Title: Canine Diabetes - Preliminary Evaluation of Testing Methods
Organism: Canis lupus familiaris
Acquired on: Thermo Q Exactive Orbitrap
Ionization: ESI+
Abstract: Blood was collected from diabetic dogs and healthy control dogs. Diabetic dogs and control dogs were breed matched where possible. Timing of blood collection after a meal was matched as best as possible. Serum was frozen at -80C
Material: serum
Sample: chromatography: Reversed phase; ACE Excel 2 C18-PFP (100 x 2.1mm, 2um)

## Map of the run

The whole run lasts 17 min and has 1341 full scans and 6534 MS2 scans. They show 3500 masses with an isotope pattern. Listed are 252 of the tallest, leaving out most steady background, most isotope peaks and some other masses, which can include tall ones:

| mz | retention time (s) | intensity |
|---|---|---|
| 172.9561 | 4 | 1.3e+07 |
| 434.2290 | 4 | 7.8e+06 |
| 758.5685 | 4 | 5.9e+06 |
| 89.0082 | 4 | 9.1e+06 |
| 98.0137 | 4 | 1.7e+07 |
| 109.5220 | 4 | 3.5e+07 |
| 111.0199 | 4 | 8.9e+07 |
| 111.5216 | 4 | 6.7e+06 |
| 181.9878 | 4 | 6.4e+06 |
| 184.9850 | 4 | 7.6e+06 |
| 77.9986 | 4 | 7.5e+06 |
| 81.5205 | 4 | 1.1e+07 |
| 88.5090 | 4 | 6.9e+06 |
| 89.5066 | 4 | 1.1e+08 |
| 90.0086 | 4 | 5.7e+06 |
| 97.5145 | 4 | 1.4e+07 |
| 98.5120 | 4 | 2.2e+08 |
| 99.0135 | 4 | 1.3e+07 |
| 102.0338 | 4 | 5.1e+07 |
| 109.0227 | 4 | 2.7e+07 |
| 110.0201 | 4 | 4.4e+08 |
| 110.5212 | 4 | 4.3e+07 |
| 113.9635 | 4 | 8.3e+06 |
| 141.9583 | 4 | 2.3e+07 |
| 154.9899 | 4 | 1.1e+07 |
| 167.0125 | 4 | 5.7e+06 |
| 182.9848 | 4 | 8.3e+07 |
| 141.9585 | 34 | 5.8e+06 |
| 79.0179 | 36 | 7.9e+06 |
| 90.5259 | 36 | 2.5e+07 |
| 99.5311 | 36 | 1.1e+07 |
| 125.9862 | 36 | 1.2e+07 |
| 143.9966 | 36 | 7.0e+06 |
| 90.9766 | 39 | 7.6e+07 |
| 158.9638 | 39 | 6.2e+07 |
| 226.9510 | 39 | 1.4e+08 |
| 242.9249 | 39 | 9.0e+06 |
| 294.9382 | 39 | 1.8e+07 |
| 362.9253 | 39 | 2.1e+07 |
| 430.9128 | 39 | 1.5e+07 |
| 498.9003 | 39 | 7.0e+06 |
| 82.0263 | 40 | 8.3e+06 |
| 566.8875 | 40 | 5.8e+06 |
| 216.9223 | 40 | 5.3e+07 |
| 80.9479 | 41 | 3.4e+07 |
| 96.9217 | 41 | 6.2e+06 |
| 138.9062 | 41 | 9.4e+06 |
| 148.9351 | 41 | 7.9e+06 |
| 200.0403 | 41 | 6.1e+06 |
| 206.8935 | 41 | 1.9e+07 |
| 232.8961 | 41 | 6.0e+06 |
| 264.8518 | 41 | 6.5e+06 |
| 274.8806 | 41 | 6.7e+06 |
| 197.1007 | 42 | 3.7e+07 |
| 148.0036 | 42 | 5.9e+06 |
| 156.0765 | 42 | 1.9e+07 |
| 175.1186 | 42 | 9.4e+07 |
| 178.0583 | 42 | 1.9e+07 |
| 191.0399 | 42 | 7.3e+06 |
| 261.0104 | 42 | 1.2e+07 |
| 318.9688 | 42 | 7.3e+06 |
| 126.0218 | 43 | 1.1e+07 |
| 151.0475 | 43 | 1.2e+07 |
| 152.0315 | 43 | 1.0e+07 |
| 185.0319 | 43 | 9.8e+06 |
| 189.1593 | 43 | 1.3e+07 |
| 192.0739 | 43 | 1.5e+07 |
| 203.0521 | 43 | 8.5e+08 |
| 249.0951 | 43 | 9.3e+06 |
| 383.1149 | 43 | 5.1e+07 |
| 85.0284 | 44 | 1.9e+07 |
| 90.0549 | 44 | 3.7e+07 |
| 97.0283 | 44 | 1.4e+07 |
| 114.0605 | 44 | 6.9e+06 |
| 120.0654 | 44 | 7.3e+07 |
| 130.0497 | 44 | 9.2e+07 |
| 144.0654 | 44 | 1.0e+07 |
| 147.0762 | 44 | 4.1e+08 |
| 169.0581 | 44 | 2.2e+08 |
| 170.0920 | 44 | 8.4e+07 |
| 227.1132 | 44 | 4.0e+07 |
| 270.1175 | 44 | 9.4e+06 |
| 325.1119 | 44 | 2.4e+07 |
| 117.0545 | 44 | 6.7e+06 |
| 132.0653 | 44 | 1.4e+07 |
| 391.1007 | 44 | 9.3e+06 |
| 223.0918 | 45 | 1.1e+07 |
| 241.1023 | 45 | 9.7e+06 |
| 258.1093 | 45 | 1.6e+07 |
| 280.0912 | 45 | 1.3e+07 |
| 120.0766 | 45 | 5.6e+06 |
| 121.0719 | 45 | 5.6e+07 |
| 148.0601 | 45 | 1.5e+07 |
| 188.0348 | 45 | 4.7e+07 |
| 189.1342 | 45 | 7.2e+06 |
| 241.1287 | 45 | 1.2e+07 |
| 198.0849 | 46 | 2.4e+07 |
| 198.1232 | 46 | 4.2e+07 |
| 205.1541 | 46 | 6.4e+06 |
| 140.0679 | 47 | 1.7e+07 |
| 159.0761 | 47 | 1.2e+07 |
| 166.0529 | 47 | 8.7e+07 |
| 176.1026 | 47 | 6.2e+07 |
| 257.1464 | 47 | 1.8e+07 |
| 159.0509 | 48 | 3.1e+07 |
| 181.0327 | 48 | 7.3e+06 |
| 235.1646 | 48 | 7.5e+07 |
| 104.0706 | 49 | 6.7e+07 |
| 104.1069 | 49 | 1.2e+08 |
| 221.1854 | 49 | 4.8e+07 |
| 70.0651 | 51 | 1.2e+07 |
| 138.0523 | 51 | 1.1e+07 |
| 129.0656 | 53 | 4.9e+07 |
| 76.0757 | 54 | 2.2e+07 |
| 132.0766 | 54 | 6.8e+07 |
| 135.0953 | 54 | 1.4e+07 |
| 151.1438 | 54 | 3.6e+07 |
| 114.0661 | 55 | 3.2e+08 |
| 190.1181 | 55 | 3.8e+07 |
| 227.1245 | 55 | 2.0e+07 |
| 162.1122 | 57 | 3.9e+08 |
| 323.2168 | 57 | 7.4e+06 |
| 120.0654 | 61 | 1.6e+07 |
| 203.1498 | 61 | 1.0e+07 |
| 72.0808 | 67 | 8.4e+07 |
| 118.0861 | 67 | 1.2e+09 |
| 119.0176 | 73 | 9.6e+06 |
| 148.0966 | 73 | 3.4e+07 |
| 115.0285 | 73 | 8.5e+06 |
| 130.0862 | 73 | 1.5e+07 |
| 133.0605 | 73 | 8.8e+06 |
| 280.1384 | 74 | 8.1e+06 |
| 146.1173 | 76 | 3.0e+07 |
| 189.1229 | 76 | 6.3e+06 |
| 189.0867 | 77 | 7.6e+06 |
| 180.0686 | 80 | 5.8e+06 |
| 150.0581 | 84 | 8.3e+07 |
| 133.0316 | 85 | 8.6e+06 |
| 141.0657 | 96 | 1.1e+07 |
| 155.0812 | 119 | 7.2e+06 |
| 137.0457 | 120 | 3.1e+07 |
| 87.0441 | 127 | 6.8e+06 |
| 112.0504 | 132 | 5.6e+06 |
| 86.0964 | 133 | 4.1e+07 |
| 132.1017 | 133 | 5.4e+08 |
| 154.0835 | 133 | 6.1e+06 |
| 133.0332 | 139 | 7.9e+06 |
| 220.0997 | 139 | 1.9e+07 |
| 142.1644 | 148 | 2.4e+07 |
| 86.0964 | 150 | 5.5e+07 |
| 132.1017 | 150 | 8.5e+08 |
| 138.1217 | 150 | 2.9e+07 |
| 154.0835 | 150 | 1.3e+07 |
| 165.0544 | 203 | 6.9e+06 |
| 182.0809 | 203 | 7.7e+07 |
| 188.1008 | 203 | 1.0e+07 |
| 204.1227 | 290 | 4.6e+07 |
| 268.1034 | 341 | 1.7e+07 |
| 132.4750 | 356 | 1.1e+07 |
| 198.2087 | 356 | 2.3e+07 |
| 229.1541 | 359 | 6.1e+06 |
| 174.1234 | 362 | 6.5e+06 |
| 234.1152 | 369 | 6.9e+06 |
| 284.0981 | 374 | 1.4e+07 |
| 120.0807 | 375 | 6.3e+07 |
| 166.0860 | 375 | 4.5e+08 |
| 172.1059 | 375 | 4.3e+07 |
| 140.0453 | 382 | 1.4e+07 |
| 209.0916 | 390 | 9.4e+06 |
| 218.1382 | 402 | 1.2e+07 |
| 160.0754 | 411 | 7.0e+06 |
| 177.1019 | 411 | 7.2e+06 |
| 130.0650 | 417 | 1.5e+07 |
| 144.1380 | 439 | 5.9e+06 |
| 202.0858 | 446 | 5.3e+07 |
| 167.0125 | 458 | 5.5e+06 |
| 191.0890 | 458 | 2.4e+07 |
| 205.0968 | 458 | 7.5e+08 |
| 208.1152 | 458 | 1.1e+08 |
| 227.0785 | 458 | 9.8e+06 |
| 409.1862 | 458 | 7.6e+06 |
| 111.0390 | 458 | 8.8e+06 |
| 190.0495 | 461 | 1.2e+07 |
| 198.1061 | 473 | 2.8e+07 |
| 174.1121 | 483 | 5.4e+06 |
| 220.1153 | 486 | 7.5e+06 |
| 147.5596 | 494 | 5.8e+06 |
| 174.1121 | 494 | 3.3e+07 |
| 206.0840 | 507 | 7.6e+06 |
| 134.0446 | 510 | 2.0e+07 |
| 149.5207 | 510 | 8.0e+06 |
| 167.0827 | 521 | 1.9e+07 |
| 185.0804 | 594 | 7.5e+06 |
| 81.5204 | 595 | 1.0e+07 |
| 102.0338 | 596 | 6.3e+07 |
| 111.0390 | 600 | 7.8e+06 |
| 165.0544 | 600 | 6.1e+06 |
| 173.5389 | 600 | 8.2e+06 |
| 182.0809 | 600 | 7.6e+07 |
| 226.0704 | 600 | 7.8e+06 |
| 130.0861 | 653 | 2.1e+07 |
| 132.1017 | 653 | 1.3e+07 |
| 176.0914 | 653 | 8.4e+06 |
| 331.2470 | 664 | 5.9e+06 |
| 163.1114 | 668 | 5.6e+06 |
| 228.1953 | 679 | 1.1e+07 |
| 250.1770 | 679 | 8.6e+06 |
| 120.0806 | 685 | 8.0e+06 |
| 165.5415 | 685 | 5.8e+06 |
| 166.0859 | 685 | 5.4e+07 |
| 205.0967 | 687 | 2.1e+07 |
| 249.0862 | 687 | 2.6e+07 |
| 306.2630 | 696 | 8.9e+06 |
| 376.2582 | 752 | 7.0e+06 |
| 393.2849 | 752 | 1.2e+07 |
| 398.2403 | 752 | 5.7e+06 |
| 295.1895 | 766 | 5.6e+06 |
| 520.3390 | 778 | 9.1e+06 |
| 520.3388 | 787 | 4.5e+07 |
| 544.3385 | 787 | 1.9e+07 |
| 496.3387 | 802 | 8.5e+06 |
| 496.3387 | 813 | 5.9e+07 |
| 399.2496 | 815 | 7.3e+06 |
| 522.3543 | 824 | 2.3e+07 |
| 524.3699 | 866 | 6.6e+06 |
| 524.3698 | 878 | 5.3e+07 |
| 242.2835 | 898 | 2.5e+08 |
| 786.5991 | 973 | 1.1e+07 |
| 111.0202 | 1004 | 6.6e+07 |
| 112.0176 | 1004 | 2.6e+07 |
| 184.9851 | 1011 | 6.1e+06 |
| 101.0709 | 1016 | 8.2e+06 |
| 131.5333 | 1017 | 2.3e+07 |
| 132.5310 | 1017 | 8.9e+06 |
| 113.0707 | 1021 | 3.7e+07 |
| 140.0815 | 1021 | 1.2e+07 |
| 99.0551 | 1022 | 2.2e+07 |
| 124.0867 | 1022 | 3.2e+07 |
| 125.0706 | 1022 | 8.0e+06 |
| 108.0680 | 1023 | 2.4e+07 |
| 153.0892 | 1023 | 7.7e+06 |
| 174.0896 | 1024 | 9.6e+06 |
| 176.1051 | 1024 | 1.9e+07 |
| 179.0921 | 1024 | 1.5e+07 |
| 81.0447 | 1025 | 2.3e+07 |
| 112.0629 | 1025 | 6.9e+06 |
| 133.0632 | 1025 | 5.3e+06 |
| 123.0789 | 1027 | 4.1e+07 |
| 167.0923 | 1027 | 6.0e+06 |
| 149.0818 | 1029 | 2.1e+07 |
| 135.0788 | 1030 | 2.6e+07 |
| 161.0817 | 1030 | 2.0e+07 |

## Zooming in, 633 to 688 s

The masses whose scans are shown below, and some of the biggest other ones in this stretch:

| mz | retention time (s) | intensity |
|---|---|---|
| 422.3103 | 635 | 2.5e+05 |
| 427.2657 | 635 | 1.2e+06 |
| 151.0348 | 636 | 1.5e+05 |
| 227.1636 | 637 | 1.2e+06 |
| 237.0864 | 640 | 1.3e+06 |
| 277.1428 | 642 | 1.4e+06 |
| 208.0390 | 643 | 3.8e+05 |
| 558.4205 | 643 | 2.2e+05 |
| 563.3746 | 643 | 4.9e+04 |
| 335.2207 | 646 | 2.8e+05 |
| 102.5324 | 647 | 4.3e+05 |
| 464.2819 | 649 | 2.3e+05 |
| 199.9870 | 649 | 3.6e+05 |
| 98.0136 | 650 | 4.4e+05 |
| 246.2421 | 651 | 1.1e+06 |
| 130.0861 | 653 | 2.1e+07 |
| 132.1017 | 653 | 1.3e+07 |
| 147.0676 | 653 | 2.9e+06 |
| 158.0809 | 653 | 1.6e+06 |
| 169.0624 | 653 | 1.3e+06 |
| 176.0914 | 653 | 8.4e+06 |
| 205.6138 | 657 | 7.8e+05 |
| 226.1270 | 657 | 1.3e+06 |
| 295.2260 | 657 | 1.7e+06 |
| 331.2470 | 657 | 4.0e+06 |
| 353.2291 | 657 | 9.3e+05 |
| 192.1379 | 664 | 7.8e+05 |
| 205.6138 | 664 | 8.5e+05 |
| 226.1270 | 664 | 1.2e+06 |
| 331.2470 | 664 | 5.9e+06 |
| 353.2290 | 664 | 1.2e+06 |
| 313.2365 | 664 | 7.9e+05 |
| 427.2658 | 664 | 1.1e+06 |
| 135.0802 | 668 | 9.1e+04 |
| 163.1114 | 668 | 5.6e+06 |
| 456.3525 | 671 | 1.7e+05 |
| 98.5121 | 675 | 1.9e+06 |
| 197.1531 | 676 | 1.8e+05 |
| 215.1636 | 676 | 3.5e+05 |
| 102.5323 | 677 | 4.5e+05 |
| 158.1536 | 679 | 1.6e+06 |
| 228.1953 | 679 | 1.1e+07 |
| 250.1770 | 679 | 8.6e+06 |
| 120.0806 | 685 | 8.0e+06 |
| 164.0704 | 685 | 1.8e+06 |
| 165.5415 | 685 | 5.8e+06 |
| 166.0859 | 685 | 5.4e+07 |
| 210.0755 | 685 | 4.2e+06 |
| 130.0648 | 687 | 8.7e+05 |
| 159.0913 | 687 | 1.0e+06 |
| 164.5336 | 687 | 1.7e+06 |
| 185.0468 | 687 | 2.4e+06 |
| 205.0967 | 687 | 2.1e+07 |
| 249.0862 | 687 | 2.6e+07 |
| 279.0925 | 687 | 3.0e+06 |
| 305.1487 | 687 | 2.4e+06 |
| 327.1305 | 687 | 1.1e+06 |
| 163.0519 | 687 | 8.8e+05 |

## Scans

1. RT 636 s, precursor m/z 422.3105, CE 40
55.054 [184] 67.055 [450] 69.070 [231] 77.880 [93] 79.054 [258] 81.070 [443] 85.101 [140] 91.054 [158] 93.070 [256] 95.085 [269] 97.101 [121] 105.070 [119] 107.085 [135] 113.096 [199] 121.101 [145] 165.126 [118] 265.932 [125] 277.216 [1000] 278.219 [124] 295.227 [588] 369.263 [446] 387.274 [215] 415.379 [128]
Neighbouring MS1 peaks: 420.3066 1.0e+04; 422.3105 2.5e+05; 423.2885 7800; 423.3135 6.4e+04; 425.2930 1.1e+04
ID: Likely formula C21H40O7 ([M+NH4]+, ion C21H44NO7+). Estimated probability 0.95.
Peaks:
- 55.054 = C4H7+
- 67.055 = C5H7+
- 69.070 = C5H9+
- 79.054 = C6H7+
- 81.070 = C6H9+
- 85.101 = C6H13+
- 91.054 = C7H7+
- 93.070 = C7H9+
- 95.085 = C7H11+
- 97.101 = C7H13+
- 105.070 = C8H9+
- 107.085 = C8H11+
- 113.096 = C7H13O+
- 121.101 = C9H13+
- 277.216 = C18H29O2+
- 295.227 = C18H31O3+
- 369.263 = C21H37O5+
- 387.274 = C21H39O6+

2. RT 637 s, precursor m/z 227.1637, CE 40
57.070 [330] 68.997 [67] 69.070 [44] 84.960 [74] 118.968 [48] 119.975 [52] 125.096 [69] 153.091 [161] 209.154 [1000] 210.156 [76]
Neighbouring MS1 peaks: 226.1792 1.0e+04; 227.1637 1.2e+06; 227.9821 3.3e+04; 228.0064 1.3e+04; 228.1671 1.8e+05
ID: Ion formula C13H23O3+; adduct and structure open. Estimated probability 1.00.
Peaks:
- 57.070 = C4H9+
- 68.997 = C3HO2+
- 69.070 = C5H9+
- 125.096 = C8H13O+
- 153.091 = C9H13O2+
- 209.154 = C13H21O2+

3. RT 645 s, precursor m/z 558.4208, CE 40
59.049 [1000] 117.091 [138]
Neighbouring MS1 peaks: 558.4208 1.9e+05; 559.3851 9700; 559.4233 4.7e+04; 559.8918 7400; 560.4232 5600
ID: [M+NH4]+ of C27H56O10: PPG (9), CC(O)COC(C)COC(C)COC(C)COC(C)COC(C)COC(C)COC(C)COC(C)CO. Estimated probability 0.97. Likely class: Organooxygen compounds.
Candidates for C27H56O10 [M+NH4]+, with the chance of each:
- PPG (9), CC(O)COC(C)COC(C)COC(C)COC(C)COC(C)COC(C)COC(C)COC(C)CO 0.97
- other 0.03
Peaks:
- 59.049 = C3H7O+
- 117.091 = C6H13O2+

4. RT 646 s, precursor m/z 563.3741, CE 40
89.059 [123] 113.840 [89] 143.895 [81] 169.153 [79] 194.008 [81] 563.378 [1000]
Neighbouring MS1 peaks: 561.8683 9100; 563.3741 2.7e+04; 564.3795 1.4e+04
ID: Comes out with scan 3, and the two masses fit one molecule, C27H56O10, as [M+NH4]+ there and [M+Na]+ here. That would make the ion C27H56NaO10+.

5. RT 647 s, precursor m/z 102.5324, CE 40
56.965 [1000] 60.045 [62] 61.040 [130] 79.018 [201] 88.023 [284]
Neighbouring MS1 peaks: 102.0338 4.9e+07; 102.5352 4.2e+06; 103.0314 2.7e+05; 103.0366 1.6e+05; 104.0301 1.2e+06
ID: No formula scored well. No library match. The spectrum may be mixed.

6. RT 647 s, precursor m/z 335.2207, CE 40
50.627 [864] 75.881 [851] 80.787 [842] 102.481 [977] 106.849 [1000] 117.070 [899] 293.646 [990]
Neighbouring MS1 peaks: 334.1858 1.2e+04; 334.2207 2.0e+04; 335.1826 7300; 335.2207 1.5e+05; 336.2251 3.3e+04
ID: Ion formula probably C20H31O4+. Some main peaks are unassigned, so the spectrum may be mixed.

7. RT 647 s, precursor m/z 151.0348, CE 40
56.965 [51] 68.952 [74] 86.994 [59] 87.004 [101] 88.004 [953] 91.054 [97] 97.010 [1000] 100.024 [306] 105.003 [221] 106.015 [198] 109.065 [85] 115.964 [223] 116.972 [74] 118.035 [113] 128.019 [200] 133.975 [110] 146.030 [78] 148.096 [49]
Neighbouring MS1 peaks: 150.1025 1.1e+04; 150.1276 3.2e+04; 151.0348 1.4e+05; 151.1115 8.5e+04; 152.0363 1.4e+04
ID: Precursor loses CH3NO to 106.015. No formula scored well. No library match.

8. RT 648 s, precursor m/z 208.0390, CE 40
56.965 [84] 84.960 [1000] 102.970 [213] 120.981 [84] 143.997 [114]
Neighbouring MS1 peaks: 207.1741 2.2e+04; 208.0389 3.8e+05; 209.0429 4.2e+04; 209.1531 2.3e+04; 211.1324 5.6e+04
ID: Reads as inorganic or metal-containing ion. Estimated probability 0.80.

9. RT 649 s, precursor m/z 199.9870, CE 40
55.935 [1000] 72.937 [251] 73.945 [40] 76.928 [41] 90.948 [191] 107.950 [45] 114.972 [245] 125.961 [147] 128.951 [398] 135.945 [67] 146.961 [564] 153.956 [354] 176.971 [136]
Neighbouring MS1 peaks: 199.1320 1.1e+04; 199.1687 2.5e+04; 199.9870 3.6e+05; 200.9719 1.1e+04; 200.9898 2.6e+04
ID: Reads as inorganic or metal-containing ion. Estimated probability 0.80.

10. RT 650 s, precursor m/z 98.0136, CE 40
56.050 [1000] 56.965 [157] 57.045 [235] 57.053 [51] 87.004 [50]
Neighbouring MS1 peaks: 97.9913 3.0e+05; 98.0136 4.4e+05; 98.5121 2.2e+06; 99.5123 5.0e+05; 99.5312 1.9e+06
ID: No formula scored well. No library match. The spectrum may be mixed.

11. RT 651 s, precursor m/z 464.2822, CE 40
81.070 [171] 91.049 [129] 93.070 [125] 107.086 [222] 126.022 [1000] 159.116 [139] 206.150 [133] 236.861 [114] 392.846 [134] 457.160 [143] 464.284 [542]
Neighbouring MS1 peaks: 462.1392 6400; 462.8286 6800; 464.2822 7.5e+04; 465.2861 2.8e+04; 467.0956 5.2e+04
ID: Ion formula C26H42NO4S+; adduct and structure open. Estimated probability 0.95.
Peaks:
- 81.070 = C6H9+
- 93.070 = C7H9+
- 107.086 = C8H11+
- 126.022 = C2H8NO3S+
- 159.116 = C12H15+
- 464.284 = C26H42NO4S+ (precursor)

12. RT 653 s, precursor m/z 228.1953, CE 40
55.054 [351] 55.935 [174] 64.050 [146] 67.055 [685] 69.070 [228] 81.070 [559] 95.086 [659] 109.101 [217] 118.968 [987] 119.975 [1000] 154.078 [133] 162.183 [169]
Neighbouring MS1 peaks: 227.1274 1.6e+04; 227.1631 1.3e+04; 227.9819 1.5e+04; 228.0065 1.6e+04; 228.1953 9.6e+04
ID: Ion formula probably C13H26NO2+. Estimated probability 0.90.
Peaks:
- 55.054 = C4H7+
- 67.055 = C5H7+
- 69.070 = C5H9+
- 81.070 = C6H9+
- 95.086 = C7H11+
- 109.101 = C8H13+

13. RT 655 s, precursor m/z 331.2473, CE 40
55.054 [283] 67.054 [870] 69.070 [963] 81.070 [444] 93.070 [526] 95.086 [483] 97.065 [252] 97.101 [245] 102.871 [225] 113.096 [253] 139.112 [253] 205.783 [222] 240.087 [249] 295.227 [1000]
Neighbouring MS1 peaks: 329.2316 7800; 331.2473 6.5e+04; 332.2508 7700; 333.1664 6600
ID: Ion formula C18H35O5+; adduct and structure open. Estimated probability 1.00.
Candidates for C18H34O5 [M+H]+, with the chance of each:
- 9-hydroxy-9-(4-hydroxy-5-pentyloxolan-2-yl)nonanoic acid, CCCCCC1OC(C(O)CCCCCCCC(=O)O)CC1O 0.07
- other 0.93
Peaks:
- 55.054 = C4H7+
- 67.054 = C5H7+
- 69.070 = C5H9+
- 81.070 = C6H9+
- 93.070 = C7H9+
- 95.086 = C7H11+
- 97.065 = C6H9O+
- 97.101 = C7H13+
- 113.096 = C7H13O+
- 139.112 = C9H15O+
- 295.227 = C18H31O3+

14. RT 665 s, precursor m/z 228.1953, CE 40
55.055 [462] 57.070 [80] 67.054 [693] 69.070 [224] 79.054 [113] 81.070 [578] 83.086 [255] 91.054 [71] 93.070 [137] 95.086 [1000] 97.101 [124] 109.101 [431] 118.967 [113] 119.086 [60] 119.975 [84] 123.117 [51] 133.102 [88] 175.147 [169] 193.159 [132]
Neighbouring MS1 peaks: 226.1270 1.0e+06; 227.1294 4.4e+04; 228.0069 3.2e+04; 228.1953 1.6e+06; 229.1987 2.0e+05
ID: Ion formula C13H26NO2+; adduct and structure open. Estimated probability 1.00.
Peaks:
- 55.055 = C4H7+
- 57.070 = C4H9+
- 67.054 = C5H7+
- 69.070 = C5H9+
- 79.054 = C6H7+
- 81.070 = C6H9+
- 83.086 = C6H11+
- 91.054 = C7H7+
- 93.070 = C7H9+
- 95.086 = C7H11+
- 97.101 = C7H13+
- 109.101 = C8H13+
- 119.086 = C9H11+
- 123.117 = C9H15+
- 133.102 = C10H13+
- 175.147 = C13H19+
- 193.159 = C13H21O+

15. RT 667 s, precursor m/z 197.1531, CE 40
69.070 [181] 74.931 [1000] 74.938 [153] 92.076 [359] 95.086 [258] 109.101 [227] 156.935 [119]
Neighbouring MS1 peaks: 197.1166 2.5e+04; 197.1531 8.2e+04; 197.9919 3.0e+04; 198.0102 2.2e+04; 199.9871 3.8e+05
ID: Likely formula C12H20O2 ([M+H]+, ion C12H21O2+). Some main peaks are unassigned, so the spectrum may be mixed.

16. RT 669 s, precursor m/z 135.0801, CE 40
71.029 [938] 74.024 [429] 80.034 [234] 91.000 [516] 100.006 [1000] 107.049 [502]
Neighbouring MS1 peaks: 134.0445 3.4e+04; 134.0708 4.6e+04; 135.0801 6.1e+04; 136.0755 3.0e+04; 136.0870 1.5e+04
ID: Ion formula probably C9H11O+. Some main peaks are unassigned, so the spectrum may be mixed.

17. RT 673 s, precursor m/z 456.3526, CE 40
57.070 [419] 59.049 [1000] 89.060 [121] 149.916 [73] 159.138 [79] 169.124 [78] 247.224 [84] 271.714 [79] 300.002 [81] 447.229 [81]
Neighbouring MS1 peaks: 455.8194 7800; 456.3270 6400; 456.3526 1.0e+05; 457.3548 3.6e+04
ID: Likely formula C22H46O8 ([M+NH4]+, ion C22H50NO8+). Estimated probability 0.88. Likely class: Organooxygen compounds.
Peaks:
- 57.070 = C4H9+
- 59.049 = C3H7O+
- 89.060 = C4H9O2+
- 159.138 = C9H19O2+

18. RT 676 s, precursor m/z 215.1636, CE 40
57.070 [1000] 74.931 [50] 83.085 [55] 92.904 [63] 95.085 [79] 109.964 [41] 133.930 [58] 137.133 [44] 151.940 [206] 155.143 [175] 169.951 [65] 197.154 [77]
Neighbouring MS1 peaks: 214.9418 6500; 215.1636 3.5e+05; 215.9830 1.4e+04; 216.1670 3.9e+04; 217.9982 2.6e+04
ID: Likely formula C12H22O3 ([M+H]+, ion C12H23O3+). Estimated probability 0.88.
Peaks:
- 57.070 = C4H9+
- 83.085 = C6H11+
- 95.085 = C7H11+
- 137.133 = C10H17+
- 155.143 = C10H19O+
- 197.154 = C12H21O2+

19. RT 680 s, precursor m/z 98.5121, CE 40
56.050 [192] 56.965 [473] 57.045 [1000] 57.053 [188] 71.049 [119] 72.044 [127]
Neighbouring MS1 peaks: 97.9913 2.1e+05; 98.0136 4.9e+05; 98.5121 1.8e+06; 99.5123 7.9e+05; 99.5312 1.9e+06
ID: No formula scored well. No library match.

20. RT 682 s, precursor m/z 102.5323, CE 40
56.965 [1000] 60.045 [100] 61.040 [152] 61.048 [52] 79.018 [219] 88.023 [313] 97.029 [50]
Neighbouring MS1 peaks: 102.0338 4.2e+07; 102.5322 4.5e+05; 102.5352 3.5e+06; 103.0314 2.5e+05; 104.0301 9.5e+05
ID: No formula scored well. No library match. The spectrum may be mixed.

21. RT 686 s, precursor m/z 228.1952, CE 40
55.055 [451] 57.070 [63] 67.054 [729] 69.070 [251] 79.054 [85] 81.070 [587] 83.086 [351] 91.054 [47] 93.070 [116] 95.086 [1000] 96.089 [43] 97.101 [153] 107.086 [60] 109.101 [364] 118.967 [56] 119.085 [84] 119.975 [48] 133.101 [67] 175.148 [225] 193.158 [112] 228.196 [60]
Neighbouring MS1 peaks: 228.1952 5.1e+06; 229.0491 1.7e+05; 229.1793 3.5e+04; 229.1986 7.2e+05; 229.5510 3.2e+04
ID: Ion formula C13H26NO2+; adduct and structure open. Estimated probability 1.00.
Peaks:
- 55.055 = C4H7+
- 57.070 = C4H9+
- 67.054 = C5H7+
- 69.070 = C5H9+
- 79.054 = C6H7+
- 81.070 = C6H9+
- 83.086 = C6H11+
- 91.054 = C7H7+
- 93.070 = C7H9+
- 95.086 = C7H11+
- 97.101 = C7H13+
- 107.086 = C8H11+
- 109.101 = C8H13+
- 119.085 = C9H11+
- 133.101 = C10H13+
- 175.148 = C13H19+
- 193.158 = C13H21O+
- 228.196 = C13H26NO2+ (precursor)

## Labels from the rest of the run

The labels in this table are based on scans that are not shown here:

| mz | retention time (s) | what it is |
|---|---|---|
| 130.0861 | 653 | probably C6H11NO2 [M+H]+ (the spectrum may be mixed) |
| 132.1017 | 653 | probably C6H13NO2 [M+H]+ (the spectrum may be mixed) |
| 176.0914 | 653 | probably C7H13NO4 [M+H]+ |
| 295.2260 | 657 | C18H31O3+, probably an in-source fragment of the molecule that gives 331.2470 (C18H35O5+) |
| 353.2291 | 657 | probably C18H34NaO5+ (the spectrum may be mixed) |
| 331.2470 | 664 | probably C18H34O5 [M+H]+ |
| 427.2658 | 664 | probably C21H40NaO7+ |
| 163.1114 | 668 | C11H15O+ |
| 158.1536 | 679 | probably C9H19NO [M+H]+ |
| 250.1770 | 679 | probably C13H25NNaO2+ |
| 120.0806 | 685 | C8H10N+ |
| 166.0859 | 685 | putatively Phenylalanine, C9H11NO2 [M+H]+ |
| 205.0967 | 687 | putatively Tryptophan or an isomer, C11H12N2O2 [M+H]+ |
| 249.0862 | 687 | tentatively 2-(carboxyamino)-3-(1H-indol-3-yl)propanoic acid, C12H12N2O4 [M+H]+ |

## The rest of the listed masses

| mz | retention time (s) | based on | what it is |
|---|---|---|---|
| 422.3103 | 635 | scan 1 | probably C21H40O7 [M+NH4]+ |
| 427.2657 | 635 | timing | probably [M+Na]+ of the molecule that gives 422.3103 (C21H40O7) |
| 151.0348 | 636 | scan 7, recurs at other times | not assigned (perhaps background, or a peak's tail) |
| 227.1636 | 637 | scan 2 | C13H23O3+ |
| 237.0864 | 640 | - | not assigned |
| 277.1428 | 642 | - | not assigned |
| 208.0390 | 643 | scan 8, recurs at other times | probably an inorganic or metal-containing ion (perhaps background, or a peak's tail) |
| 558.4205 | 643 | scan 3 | PPG (9), C27H56O10 [M+NH4]+, usually a lab contaminant |
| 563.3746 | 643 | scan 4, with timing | probably [M+Na]+ of the molecule that gives 558.4205 (PPG (9)), usually a lab contaminant |
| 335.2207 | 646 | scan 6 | tentatively C20H31O4+ (the spectrum may be mixed) |
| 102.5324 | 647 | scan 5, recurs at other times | not assigned (perhaps background, or a peak's tail) |
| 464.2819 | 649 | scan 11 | C26H42NO4S+ |
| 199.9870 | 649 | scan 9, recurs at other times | probably an inorganic or metal-containing ion (perhaps background, or a peak's tail) |
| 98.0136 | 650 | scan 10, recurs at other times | not assigned (perhaps background, or a peak's tail) |
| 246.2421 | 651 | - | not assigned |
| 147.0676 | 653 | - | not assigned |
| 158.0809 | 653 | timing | probably [M+H-H2O]+ of the molecule that gives 176.0914 (C7H13NO4) |
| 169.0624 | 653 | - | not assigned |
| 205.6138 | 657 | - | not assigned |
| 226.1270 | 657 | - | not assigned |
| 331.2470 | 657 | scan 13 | C18H35O5+ |
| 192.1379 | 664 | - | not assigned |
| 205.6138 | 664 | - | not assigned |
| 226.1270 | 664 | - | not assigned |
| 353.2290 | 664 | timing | probably [M+Na]+ of the molecule that gives 331.2470 (C18H34O5) |
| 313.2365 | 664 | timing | probably [M+H-H2O]+ of the molecule that gives 331.2470 (C18H34O5) |
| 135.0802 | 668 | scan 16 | tentatively C9H11O+ (the spectrum may be mixed) |
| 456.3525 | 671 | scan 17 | probably C22H46O8 [M+NH4]+ |
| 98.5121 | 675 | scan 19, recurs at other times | not assigned (perhaps background, or a peak's tail) |
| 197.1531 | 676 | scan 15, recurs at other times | probably C12H20O2 [M+H]+ (the spectrum may be mixed) (perhaps background, or a peak's tail) |
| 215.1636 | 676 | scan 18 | probably C12H22O3 [M+H]+ |
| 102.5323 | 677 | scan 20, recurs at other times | not assigned (perhaps background, or a peak's tail) |
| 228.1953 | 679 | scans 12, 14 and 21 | tentatively C13H26NO2+ |
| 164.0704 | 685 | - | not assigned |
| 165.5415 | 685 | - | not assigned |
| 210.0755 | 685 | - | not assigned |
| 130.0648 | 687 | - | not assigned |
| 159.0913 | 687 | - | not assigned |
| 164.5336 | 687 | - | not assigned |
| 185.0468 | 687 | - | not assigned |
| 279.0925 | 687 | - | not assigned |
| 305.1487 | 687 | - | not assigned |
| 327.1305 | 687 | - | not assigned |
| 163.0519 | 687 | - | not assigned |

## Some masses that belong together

- At 635 s, 2 masses probably come from one molecule, C21H40O7: 422.3103 [M+NH4]+ and 427.2657 [M+Na]+.
- At 643 s, 2 masses probably come from one molecule, PPG (9) (C27H56O10), usually a lab contaminant: 558.4205 [M+NH4]+ and 563.3746 [M+Na]+.
- At 653 s, 2 masses probably come from one molecule, C7H13NO4: 176.0914 [M+H]+ and 158.0809 [M+H-H2O]+.
- At 664 s, 3 masses probably come from one molecule, C18H34O5: 331.2470 [M+H]+, 353.2290 [M+Na]+ and 313.2365 [M+H-H2O]+.